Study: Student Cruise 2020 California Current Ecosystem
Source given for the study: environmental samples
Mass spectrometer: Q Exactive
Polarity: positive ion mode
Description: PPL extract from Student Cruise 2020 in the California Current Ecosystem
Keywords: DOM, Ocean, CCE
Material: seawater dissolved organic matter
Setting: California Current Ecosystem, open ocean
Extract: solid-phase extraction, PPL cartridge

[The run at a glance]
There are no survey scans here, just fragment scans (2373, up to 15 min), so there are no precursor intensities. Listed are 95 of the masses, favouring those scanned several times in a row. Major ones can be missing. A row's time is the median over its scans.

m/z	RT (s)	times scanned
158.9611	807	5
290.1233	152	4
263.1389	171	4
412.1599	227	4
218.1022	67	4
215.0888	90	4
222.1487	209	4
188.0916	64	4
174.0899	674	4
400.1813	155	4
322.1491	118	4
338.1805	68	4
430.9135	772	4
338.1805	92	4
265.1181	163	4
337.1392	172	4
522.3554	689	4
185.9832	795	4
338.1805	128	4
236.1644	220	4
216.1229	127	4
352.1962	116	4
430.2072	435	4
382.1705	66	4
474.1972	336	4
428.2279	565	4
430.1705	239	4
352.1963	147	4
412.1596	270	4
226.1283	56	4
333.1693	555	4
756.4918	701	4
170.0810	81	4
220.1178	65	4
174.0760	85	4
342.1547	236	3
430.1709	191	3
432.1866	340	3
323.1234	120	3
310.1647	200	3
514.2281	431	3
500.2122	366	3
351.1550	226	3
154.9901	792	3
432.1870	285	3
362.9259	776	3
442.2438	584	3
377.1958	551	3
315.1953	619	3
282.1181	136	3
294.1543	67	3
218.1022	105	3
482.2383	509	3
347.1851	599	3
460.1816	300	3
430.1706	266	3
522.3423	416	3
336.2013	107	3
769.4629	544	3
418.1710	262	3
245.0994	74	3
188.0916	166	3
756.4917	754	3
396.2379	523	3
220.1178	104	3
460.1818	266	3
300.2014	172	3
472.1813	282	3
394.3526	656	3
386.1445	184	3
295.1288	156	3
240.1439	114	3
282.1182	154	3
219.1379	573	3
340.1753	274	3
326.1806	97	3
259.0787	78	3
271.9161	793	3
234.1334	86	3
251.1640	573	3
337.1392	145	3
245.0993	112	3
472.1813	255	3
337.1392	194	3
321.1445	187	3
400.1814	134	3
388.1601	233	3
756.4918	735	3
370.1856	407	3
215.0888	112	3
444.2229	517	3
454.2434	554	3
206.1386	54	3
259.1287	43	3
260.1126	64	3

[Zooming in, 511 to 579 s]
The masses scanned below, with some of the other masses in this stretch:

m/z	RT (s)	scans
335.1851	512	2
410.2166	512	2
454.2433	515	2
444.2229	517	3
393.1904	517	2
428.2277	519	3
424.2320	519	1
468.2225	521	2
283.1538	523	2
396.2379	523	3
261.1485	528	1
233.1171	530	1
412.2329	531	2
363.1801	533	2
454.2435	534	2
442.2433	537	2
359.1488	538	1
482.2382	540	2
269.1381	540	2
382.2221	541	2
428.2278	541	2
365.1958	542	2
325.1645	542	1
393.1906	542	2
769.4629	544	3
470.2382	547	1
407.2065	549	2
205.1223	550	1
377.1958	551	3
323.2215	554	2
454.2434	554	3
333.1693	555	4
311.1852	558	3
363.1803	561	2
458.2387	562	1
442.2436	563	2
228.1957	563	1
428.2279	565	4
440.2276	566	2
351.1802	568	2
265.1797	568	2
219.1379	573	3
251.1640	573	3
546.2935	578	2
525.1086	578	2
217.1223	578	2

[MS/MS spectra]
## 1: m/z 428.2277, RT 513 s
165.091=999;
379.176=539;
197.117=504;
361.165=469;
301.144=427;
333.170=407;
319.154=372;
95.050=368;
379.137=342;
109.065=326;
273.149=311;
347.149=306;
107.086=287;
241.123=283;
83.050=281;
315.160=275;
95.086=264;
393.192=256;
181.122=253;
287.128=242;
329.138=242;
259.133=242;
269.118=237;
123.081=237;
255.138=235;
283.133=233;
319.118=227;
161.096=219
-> Ion C21H34NO8+, likely [M+NH4]+ of C21H30O8; structure open. (p = 0.93).
Fragment ions:
m/z 83.050 C5H7O+
m/z 95.050 C6H7O+
m/z 95.086 C7H11+
m/z 107.086 C8H11+
m/z 109.065 C7H9O+
m/z 123.081 C8H11O+
m/z 161.096 C11H13O+
m/z 165.091 C10H13O2+
m/z 181.122 C11H17O2+
m/z 197.117 C11H17O3+
m/z 283.133 C18H19O3+
m/z 301.144 C18H21O4+
m/z 315.160 C19H23O4+
m/z 319.154 C18H23O5+
m/z 329.138 C19H21O5+
m/z 333.170 C19H25O5+
m/z 347.149 C19H23O6+
m/z 361.165 C20H25O6+
m/z 379.176 C20H27O7+
m/z 393.192 C21H29O7+ (loss of H2O + NH3)

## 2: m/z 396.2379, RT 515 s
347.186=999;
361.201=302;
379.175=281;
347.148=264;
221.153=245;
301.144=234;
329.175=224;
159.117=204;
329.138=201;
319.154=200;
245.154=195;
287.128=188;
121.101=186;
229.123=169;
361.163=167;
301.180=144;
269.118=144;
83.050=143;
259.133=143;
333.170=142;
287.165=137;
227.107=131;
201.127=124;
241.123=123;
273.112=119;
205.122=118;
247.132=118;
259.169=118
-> Ion C21H34NO6+, likely [M+NH4]+ of C21H30O6; structure open. (p = 0.97).
Fragment ions:
m/z 83.050 C5H7O+
m/z 121.101 C9H13+
m/z 159.117 C12H15+
m/z 201.127 C14H17O+
m/z 205.122 C13H17O2+
m/z 221.153 C14H21O2+
m/z 245.154 C16H21O2+
m/z 259.169 C17H23O2+
m/z 287.165 C18H23O3+
m/z 301.144 C18H21O4+
m/z 301.180 C19H25O3+
m/z 319.154 C18H23O5+
m/z 329.175 C20H25O4+
m/z 333.170 C19H25O5+
m/z 347.186 C20H27O5+
m/z 361.201 C21H29O5+ (loss of H2O + NH3)

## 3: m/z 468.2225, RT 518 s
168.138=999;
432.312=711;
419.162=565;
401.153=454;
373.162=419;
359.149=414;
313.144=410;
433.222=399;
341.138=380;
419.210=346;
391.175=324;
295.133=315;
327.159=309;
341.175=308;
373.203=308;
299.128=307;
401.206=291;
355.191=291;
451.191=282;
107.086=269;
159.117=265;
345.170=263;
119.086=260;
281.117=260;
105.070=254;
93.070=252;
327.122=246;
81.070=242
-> Ion formula C23H34NO9+; adduct and structure open. (p = 1.00).
Fragment ions:
m/z 81.070 C6H9+
m/z 93.070 C7H9+
m/z 105.070 C8H9+
m/z 107.086 C8H11+
m/z 119.086 C9H11+
m/z 159.117 C12H15+
m/z 168.138 C10H18NO+
m/z 327.159 C20H23O4+
m/z 341.175 C21H25O4+
m/z 345.170 C20H25O5+
m/z 355.191 C22H27O4+
m/z 359.149 C20H23O6+
m/z 391.175 C21H27O7+ (loss of C2H7NO2)
m/z 401.206 C19H31NO8+•

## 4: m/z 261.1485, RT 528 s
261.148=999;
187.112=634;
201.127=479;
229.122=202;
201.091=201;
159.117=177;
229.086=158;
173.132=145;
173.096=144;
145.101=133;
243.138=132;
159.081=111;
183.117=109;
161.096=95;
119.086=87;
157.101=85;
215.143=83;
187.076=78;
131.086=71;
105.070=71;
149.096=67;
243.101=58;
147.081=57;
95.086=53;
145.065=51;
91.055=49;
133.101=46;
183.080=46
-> Ion formula C16H21O3+; adduct and structure open. (p = 1.00).
Fragment ions:
m/z 91.055 C7H7+
m/z 95.086 C7H11+
m/z 105.070 C8H9+
m/z 119.086 C9H11+
m/z 131.086 C10H11+
m/z 133.101 C10H13+
m/z 145.065 C10H9O+
m/z 145.101 C11H13+
m/z 147.081 C10H11O+
m/z 149.096 C10H13O+
m/z 157.101 C12H13+
m/z 159.081 C11H11O+
m/z 159.117 C12H15+
m/z 161.096 C11H13O+
m/z 173.096 C12H13O+ (loss of C4H8O2)
m/z 173.132 C13H17+ (loss of C3H4O3)
m/z 183.117 C14H15+ (loss of C2H6O3)
m/z 187.076 C12H11O2+ (loss of C4H10O)
m/z 187.112 C13H15O+ (loss of C3H6O2)
m/z 201.091 C13H13O2+ (loss of C3H8O)
m/z 201.127 C14H17O+ (loss of C2H4O2)
m/z 215.143 C15H19O+ (loss of CH2O2)
m/z 243.138 C16H19O2+ (loss of H2O)
m/z 261.148 C16H21O3+ (precursor)

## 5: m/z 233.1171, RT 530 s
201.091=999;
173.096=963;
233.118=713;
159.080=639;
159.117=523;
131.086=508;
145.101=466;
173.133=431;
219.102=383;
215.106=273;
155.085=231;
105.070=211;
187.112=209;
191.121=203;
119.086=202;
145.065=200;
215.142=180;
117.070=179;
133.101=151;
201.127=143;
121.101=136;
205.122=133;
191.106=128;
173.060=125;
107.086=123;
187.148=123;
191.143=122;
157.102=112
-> Ion formula C14H17O3+; adduct and structure open. (p = 1.00).
Fragment ions:
m/z 105.070 C8H9+
m/z 107.086 C8H11+
m/z 117.070 C9H9+
m/z 119.086 C9H11+
m/z 121.101 C9H13+
m/z 131.086 C10H11+
m/z 133.101 C10H13+
m/z 145.065 C10H9O+ (loss of C4H8O2)
m/z 145.101 C11H13+ (loss of C3H4O3)
m/z 155.085 C12H11+ (loss of C2H6O3)
m/z 157.102 C12H13+ (loss of C2H4O3)
m/z 159.080 C11H11O+ (loss of C3H6O2)
m/z 159.117 C12H15+ (loss of C2H2O3)
m/z 173.060 C11H9O2+ (loss of C3H8O)
m/z 173.096 C12H13O+ (loss of C2H4O2)
m/z 187.112 C13H15O+ (loss of CH2O2)
m/z 201.091 C13H13O2+ (loss of CH4O)
m/z 219.102 C13H15O3+ (loss of CH2)
m/z 233.118 C14H17O3+ (precursor)

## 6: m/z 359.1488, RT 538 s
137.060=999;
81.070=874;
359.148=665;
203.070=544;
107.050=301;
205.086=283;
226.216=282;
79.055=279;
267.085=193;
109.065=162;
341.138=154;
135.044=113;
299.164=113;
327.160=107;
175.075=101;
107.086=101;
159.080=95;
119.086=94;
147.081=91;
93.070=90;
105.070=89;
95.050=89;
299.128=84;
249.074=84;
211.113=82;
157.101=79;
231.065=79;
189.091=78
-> Ion formula C20H23O6+; adduct and structure open. (p = 0.94).
Fragment ions:
m/z 79.055 C6H7+
m/z 81.070 C6H9+
m/z 93.070 C7H9+
m/z 95.050 C6H7O+
m/z 105.070 C8H9+
m/z 107.050 C7H7O+
m/z 107.086 C8H11+
m/z 109.065 C7H9O+
m/z 119.086 C9H11+
m/z 135.044 C8H7O2+
m/z 137.060 C8H9O2+
m/z 147.081 C10H11O+
m/z 157.101 C12H13+
m/z 159.080 C11H11O+
m/z 175.075 C11H11O2+
m/z 189.091 C12H13O2+
m/z 203.070 C12H11O3+
m/z 205.086 C12H13O3+
m/z 211.113 C15H15O+
m/z 231.065 C13H11O4+
m/z 299.128 C18H19O4+ (loss of C2H4O2)
m/z 341.138 C20H21O5+ (loss of H2O)
m/z 359.148 C20H23O6+ (precursor)

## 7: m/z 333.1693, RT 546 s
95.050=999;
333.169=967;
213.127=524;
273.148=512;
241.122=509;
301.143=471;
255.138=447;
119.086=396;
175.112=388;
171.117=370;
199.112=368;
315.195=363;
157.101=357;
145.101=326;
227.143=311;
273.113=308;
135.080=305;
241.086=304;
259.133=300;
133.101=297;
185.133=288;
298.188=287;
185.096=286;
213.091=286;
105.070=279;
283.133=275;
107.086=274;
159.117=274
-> Ion formula C19H25O5+; adduct and structure open. (p = 0.99).
Fragment ions:
m/z 95.050 C6H7O+
m/z 105.070 C8H9+
m/z 107.086 C8H11+
m/z 119.086 C9H11+
m/z 133.101 C10H13+
m/z 135.080 C9H11O+
m/z 145.101 C11H13+
m/z 157.101 C12H13+
m/z 159.117 C12H15+
m/z 171.117 C13H15+
m/z 175.112 C12H15O+
m/z 185.096 C13H13O+
m/z 185.133 C14H17+
m/z 199.112 C14H15O+
m/z 213.091 C14H13O2+
m/z 213.127 C15H17O+
m/z 227.143 C16H19O+
m/z 255.138 C17H19O2+ (loss of C2H6O3)
m/z 259.133 C16H19O3+ (loss of C3H6O2)
m/z 273.113 C16H17O4+ (loss of C3H8O)
m/z 273.148 C17H21O3+ (loss of C2H4O2)
m/z 283.133 C18H19O3+
m/z 301.143 C18H21O4+ (loss of CH4O)
m/z 333.169 C19H25O5+ (precursor)

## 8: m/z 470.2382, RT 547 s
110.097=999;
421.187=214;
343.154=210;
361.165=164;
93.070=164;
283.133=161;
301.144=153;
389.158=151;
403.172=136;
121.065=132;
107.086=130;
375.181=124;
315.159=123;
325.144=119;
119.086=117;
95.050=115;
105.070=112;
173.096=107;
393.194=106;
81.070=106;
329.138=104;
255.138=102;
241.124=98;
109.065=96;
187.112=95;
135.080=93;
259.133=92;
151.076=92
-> Ion formula C23H36NO9+; adduct and structure open. (p = 0.99).
Fragment ions:
m/z 81.070 C6H9+
m/z 93.070 C7H9+
m/z 95.050 C6H7O+
m/z 105.070 C8H9+
m/z 107.086 C8H11+
m/z 109.065 C7H9O+
m/z 119.086 C9H11+
m/z 121.065 C8H9O+
m/z 135.080 C9H11O+
m/z 151.076 C9H11O2+
m/z 173.096 C12H13O+
m/z 187.112 C13H15O+
m/z 241.124 C16H17O2+
m/z 259.133 C16H19O3+
m/z 325.144 C20H21O4+
m/z 343.154 C20H23O5+
m/z 361.165 C20H25O6+
m/z 375.181 C21H27O6+
m/z 421.187 C22H29O8+

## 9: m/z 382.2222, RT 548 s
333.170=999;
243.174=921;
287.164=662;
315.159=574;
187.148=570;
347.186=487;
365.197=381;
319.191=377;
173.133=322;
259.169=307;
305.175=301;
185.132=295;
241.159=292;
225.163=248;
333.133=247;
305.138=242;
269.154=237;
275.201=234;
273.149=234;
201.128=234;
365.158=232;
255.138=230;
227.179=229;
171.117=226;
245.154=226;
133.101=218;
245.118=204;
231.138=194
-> Ion C20H32NO6+, likely [M+NH4]+ of C20H28O6; structure open. (p = 0.96).
Fragment ions:
m/z 133.101 C10H13+
m/z 171.117 C13H15+
m/z 173.133 C13H17+
m/z 185.132 C14H17+
m/z 187.148 C14H19+
m/z 201.128 C14H17O+
m/z 225.163 C17H21+
m/z 241.159 C17H21O+
m/z 243.174 C17H23O+
m/z 245.154 C16H21O2+
m/z 255.138 C17H19O2+
m/z 259.169 C17H23O2+
m/z 269.154 C18H21O2+
m/z 273.149 C17H21O3+
m/z 275.201 C18H27O2+
m/z 287.164 C18H23O3+
m/z 305.175 C18H25O4+ (loss of C2H7NO2)
m/z 315.159 C19H23O4+
m/z 319.191 C19H27O4+ (loss of CH5NO2)
m/z 333.170 C19H25O5+
m/z 347.186 C20H27O5+ (loss of H2O + NH3)
m/z 365.197 C20H29O6+ (loss of NH3)

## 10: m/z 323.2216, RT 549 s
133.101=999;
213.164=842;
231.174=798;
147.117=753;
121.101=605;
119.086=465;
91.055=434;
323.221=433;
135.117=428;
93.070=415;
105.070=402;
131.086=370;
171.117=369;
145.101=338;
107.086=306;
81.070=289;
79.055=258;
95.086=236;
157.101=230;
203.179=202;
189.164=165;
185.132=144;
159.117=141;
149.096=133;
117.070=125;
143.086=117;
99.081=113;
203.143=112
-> Ion formula C19H31O4+; adduct and structure open. (p = 1.00).
Fragment ions:
m/z 79.055 C6H7+
m/z 81.070 C6H9+
m/z 91.055 C7H7+
m/z 93.070 C7H9+
m/z 95.086 C7H11+
m/z 99.081 C6H11O+
m/z 105.070 C8H9+
m/z 107.086 C8H11+
m/z 117.070 C9H9+
m/z 119.086 C9H11+
m/z 121.101 C9H13+
m/z 131.086 C10H11+
m/z 133.101 C10H13+
m/z 135.117 C10H15+
m/z 143.086 C11H11+
m/z 145.101 C11H13+
m/z 147.117 C11H15+
m/z 149.096 C10H13O+
m/z 157.101 C12H13+
m/z 159.117 C12H15+
m/z 171.117 C13H15+
m/z 189.164 C14H21+
m/z 203.143 C14H19O+
m/z 203.179 C15H23+
m/z 213.164 C16H21+
m/z 231.174 C16H23O+ (loss of C3H8O3)
m/z 323.221 C19H31O4+ (precursor)

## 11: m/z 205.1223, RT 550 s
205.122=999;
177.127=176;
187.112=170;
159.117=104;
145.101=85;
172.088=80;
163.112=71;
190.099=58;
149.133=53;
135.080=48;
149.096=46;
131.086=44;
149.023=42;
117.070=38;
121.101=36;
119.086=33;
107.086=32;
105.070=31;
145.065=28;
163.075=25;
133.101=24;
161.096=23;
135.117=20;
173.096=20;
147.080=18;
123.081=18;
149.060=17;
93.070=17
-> Ion formula C13H17O2+; adduct and structure open. (p = 1.00).
Fragment ions:
m/z 93.070 C7H9+
m/z 105.070 C8H9+
m/z 107.086 C8H11+ (loss of C5H6O2)
m/z 117.070 C9H9+ (loss of C4H8O2)
m/z 119.086 C9H11+ (loss of C4H6O2)
m/z 121.101 C9H13+ (loss of C4H4O2)
m/z 123.081 C8H11O+ (loss of C5H6O)
m/z 131.086 C10H11+ (loss of C3H6O2)
m/z 133.101 C10H13+ (loss of C3H4O2)
m/z 135.080 C9H11O+ (loss of C4H6O)
m/z 135.117 C10H15+ (loss of C3H2O2)
m/z 145.065 C10H9O+ (loss of C3H8O)
m/z 145.101 C11H13+ (loss of C2H4O2)
m/z 147.080 C10H11O+ (loss of C3H6O)
m/z 149.060 C9H9O2+ (loss of C4H8)
m/z 149.096 C10H13O+ (loss of C3H4O)
m/z 149.133 C11H17+ (loss of C2O2)
m/z 159.117 C12H15+ (loss of CH2O2)
m/z 161.096 C11H13O+ (loss of C2H4O)
m/z 163.075 C10H11O2+ (loss of C3H6)
m/z 163.112 C11H15O+ (loss of C2H2O)
m/z 172.088 C12H12O+•
m/z 173.096 C12H13O+ (loss of CH4O)
m/z 177.127 C12H17O+ (loss of CO)
m/z 187.112 C13H15O+ (loss of H2O)
m/z 190.099 C12H14O2+•
m/z 205.122 C13H17O2+ (precursor)

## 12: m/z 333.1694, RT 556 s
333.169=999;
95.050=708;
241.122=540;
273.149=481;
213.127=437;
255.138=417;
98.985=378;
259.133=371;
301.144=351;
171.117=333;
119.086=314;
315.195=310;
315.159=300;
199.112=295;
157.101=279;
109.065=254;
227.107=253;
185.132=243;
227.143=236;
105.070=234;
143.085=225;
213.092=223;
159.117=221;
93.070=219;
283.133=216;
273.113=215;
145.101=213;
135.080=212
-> Ion formula C19H25O5+; adduct and structure open. (p = 1.00).
Fragment ions:
m/z 93.070 C7H9+
m/z 95.050 C6H7O+
m/z 105.070 C8H9+
m/z 109.065 C7H9O+
m/z 119.086 C9H11+
m/z 135.080 C9H11O+
m/z 143.085 C11H11+
m/z 145.101 C11H13+
m/z 157.101 C12H13+
m/z 159.117 C12H15+
m/z 171.117 C13H15+
m/z 185.132 C14H17+
m/z 199.112 C14H15O+
m/z 213.092 C14H13O2+
m/z 213.127 C15H17O+
m/z 227.107 C15H15O2+
m/z 241.122 C16H17O2+ (loss of C3H8O3)
m/z 255.138 C17H19O2+ (loss of C2H6O3)
m/z 259.133 C16H19O3+ (loss of C3H6O2)
m/z 273.113 C16H17O4+ (loss of C3H8O)
m/z 273.149 C17H21O3+ (loss of C2H4O2)
m/z 283.133 C18H19O3+
m/z 301.144 C18H21O4+ (loss of CH4O)
m/z 315.159 C19H23O4+ (loss of H2O)
m/z 333.169 C19H25O5+ (precursor)

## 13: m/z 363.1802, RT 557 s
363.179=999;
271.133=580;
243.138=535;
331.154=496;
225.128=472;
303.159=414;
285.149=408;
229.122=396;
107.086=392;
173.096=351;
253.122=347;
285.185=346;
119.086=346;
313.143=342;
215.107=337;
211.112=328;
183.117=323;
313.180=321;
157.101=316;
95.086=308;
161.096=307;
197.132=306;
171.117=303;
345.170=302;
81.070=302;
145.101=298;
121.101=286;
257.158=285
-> Ion formula C20H27O6+; adduct and structure open. (p = 1.00).
Fragment ions:
m/z 81.070 C6H9+
m/z 95.086 C7H11+
m/z 107.086 C8H11+
m/z 119.086 C9H11+
m/z 121.101 C9H13+
m/z 145.101 C11H13+
m/z 157.101 C12H13+
m/z 161.096 C11H13O+
m/z 171.117 C13H15+
m/z 173.096 C12H13O+
m/z 183.117 C14H15+
m/z 197.132 C15H17+
m/z 211.112 C15H15O+
m/z 215.107 C14H15O2+
m/z 225.128 C16H17O+
m/z 229.122 C15H17O2+
m/z 243.138 C16H19O2+
m/z 253.122 C17H17O2+
m/z 271.133 C17H19O3+ (loss of C3H8O3)
m/z 285.149 C18H21O3+ (loss of C2H6O3)
m/z 331.154 C19H23O5+ (loss of CH4O)
m/z 345.170 C20H25O5+ (loss of H2O)
m/z 363.179 C20H27O6+ (precursor)

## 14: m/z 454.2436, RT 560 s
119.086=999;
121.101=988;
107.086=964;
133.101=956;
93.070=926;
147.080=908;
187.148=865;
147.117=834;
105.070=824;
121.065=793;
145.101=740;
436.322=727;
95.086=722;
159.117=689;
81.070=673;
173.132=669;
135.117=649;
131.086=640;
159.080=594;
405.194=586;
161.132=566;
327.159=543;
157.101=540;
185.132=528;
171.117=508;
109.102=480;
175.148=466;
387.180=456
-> Ion C23H36NO8+, likely [M+NH4]+ of C23H32O8; structure open. (p = 0.97).
Fragment ions:
m/z 81.070 C6H9+
m/z 93.070 C7H9+
m/z 95.086 C7H11+
m/z 105.070 C8H9+
m/z 107.086 C8H11+
m/z 109.102 C8H13+
m/z 119.086 C9H11+
m/z 121.065 C8H9O+
m/z 121.101 C9H13+
m/z 131.086 C10H11+
m/z 133.101 C10H13+
m/z 135.117 C10H15+
m/z 145.101 C11H13+
m/z 147.080 C10H11O+
m/z 147.117 C11H15+
m/z 157.101 C12H13+
m/z 159.080 C11H11O+
m/z 159.117 C12H15+
m/z 161.132 C12H17+
m/z 171.117 C13H15+
m/z 173.132 C13H17+
m/z 175.148 C13H19+
m/z 185.132 C14H17+
m/z 187.148 C14H19+
m/z 327.159 C20H23O4+

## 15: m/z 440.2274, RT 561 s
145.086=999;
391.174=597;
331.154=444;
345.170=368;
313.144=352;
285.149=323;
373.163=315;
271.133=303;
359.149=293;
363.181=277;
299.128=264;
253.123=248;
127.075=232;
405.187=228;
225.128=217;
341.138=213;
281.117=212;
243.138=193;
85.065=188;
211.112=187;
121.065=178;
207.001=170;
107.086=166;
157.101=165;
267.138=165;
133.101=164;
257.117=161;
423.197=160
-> Ion C22H34NO8+, likely [M+NH4]+ of C22H30O8; structure open. (p = 0.96).
Fragment ions:
m/z 85.065 C5H9O+
m/z 107.086 C8H11+
m/z 121.065 C8H9O+
m/z 127.075 C7H11O2+
m/z 133.101 C10H13+
m/z 145.086 C7H13O3+
m/z 157.101 C12H13+
m/z 207.001 C5H5NO8+•
m/z 211.112 C15H15O+
m/z 225.128 C16H17O+
m/z 243.138 C16H19O2+
m/z 313.144 C19H21O4+
m/z 345.170 C20H25O5+
m/z 359.149 C20H23O6+
m/z 363.181 C20H27O6+ (loss of C2H7NO2)

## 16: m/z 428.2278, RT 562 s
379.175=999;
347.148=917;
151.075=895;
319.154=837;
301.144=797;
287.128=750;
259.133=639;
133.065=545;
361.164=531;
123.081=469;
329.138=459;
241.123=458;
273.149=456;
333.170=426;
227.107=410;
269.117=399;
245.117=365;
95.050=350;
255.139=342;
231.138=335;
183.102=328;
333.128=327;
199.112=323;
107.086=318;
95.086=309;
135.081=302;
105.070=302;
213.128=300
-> Ion C21H34NO8+, likely [M+NH4]+ of C21H30O8; structure open. (p = 0.95).
Fragment ions:
m/z 95.050 C6H7O+
m/z 95.086 C7H11+
m/z 105.070 C8H9+
m/z 107.086 C8H11+
m/z 123.081 C8H11O+
m/z 133.065 C9H9O+
m/z 135.081 C9H11O+
m/z 151.075 C9H11O2+
m/z 183.102 C10H15O3+
m/z 199.112 C14H15O+
m/z 213.128 C15H17O+
m/z 227.107 C15H15O2+
m/z 231.138 C15H19O2+
m/z 301.144 C18H21O4+
m/z 319.154 C18H23O5+
m/z 329.138 C19H21O5+
m/z 333.170 C19H25O5+
m/z 379.175 C20H27O7+

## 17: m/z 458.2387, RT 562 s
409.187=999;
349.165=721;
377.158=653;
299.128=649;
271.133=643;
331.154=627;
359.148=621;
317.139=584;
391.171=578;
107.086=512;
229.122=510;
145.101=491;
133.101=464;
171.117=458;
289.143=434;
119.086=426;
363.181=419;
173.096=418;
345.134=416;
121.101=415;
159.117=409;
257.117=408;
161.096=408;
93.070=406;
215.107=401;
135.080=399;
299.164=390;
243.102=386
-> Ion C22H36NO9+, likely [M+NH4]+ of C22H32O9; structure open. (p = 0.93).
Fragment ions:
m/z 93.070 C7H9+
m/z 107.086 C8H11+
m/z 119.086 C9H11+
m/z 121.101 C9H13+
m/z 133.101 C10H13+
m/z 135.080 C9H11O+
m/z 145.101 C11H13+
m/z 159.117 C12H15+
m/z 161.096 C11H13O+
m/z 171.117 C13H15+
m/z 173.096 C12H13O+
m/z 215.107 C14H15O2+
m/z 229.122 C15H17O2+
m/z 243.102 C15H15O3+
m/z 299.164 C19H23O3+
m/z 331.154 C19H23O5+
m/z 345.134 C19H21O6+
m/z 349.165 C19H25O6+
m/z 363.181 C20H27O6+
m/z 409.187 C21H29O8+

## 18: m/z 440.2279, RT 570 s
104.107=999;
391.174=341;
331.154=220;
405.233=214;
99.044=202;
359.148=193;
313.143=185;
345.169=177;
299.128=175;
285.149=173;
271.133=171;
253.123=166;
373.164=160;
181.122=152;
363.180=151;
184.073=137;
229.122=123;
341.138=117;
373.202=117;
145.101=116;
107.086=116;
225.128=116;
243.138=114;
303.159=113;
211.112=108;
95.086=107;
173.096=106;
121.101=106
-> Ion formula C22H34NO8+; adduct and structure open. (p = 1.00).
Fragment ions:
m/z 95.086 C7H11+
m/z 99.044 C5H7O2+
m/z 107.086 C8H11+
m/z 121.101 C9H13+
m/z 145.101 C11H13+
m/z 173.096 C12H13O+
m/z 181.122 C11H17O2+
m/z 211.112 C15H15O+
m/z 225.128 C16H17O+
m/z 229.122 C15H17O2+
m/z 243.138 C16H19O2+
m/z 303.159 C18H23O4+

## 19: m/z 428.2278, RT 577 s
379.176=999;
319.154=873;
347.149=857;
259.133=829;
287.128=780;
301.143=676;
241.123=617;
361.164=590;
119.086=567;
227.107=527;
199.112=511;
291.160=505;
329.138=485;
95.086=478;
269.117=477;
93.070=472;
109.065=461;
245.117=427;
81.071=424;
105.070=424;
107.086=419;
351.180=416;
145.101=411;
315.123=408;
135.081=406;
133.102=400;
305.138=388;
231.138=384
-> Ion C21H34NO8+, likely [M+NH4]+ of C21H30O8; structure open. (p = 0.97).
Fragment ions:
m/z 81.071 C6H9+
m/z 93.070 C7H9+
m/z 95.086 C7H11+
m/z 105.070 C8H9+
m/z 107.086 C8H11+
m/z 109.065 C7H9O+
m/z 119.086 C9H11+
m/z 133.102 C10H13+
m/z 135.081 C9H11O+
m/z 145.101 C11H13+
m/z 199.112 C14H15O+
m/z 227.107 C15H15O2+
m/z 231.138 C15H19O2+
m/z 291.160 C17H23O4+
m/z 301.143 C18H21O4+
m/z 315.123 C18H19O5+
m/z 319.154 C18H23O5+
m/z 347.149 C19H23O6+
m/z 379.176 C20H27O7+

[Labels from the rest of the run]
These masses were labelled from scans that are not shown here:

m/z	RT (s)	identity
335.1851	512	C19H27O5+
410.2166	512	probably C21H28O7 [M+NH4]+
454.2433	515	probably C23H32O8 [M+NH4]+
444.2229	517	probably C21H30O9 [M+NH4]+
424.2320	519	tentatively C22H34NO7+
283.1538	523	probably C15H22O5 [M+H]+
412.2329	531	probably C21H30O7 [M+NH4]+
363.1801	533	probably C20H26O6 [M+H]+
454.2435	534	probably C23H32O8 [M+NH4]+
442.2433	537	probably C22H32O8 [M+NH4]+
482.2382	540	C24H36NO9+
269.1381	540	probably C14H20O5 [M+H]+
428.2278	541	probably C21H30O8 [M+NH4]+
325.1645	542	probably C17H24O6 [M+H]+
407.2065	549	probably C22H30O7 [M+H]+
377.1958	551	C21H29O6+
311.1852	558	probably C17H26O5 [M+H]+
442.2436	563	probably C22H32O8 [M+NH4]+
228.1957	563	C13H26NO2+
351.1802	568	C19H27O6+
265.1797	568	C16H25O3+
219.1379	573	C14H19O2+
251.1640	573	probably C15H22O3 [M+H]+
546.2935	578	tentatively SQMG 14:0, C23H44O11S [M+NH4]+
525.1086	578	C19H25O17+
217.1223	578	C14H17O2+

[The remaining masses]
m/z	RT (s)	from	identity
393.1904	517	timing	probably [M+H]+ of the molecule that gives 410.2166 (C21H28O7)
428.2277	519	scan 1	probably C21H30O8 [M+NH4]+
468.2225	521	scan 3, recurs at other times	C23H34NO9+ (perhaps background, or a peak's tail)
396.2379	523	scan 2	probably C21H30O6 [M+NH4]+
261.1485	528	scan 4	C16H21O3+
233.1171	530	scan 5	C14H17O3+
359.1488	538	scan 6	C20H23O6+
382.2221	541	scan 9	probably C20H28O6 [M+NH4]+
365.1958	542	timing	probably [M+H]+ of the molecule that gives 382.2221 (C20H28O6)
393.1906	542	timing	probably [M+H-H2O]+ of the molecule that gives 428.2278 (C21H30O8)
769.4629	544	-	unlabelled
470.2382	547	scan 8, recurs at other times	C23H36NO9+ (perhaps background, or a peak's tail)
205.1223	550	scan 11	C13H17O2+
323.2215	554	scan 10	C19H31O4+
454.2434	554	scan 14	probably C23H32O8 [M+NH4]+
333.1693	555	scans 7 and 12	C19H25O5+
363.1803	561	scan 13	C20H27O6+
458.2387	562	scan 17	probably C22H32O9 [M+NH4]+
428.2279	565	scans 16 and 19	probably C21H30O8 [M+NH4]+
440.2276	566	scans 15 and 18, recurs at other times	probably C22H30O8 [M+NH4]+ (perhaps background, or a peak's tail)

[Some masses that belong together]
- At 512 s, 2 masses probably come from one molecule, C21H28O7: 410.2166 [M+NH4]+ and 393.1904 [M+H]+.
- At 541 s, 2 masses probably come from one molecule, C20H28O6: 382.2221 [M+NH4]+ and 365.1958 [M+H]+.
- At 541 s, 2 masses probably come from one molecule, C21H30O8: 428.2278 [M+NH4]+ and 393.1906 [M+H-H2O]+.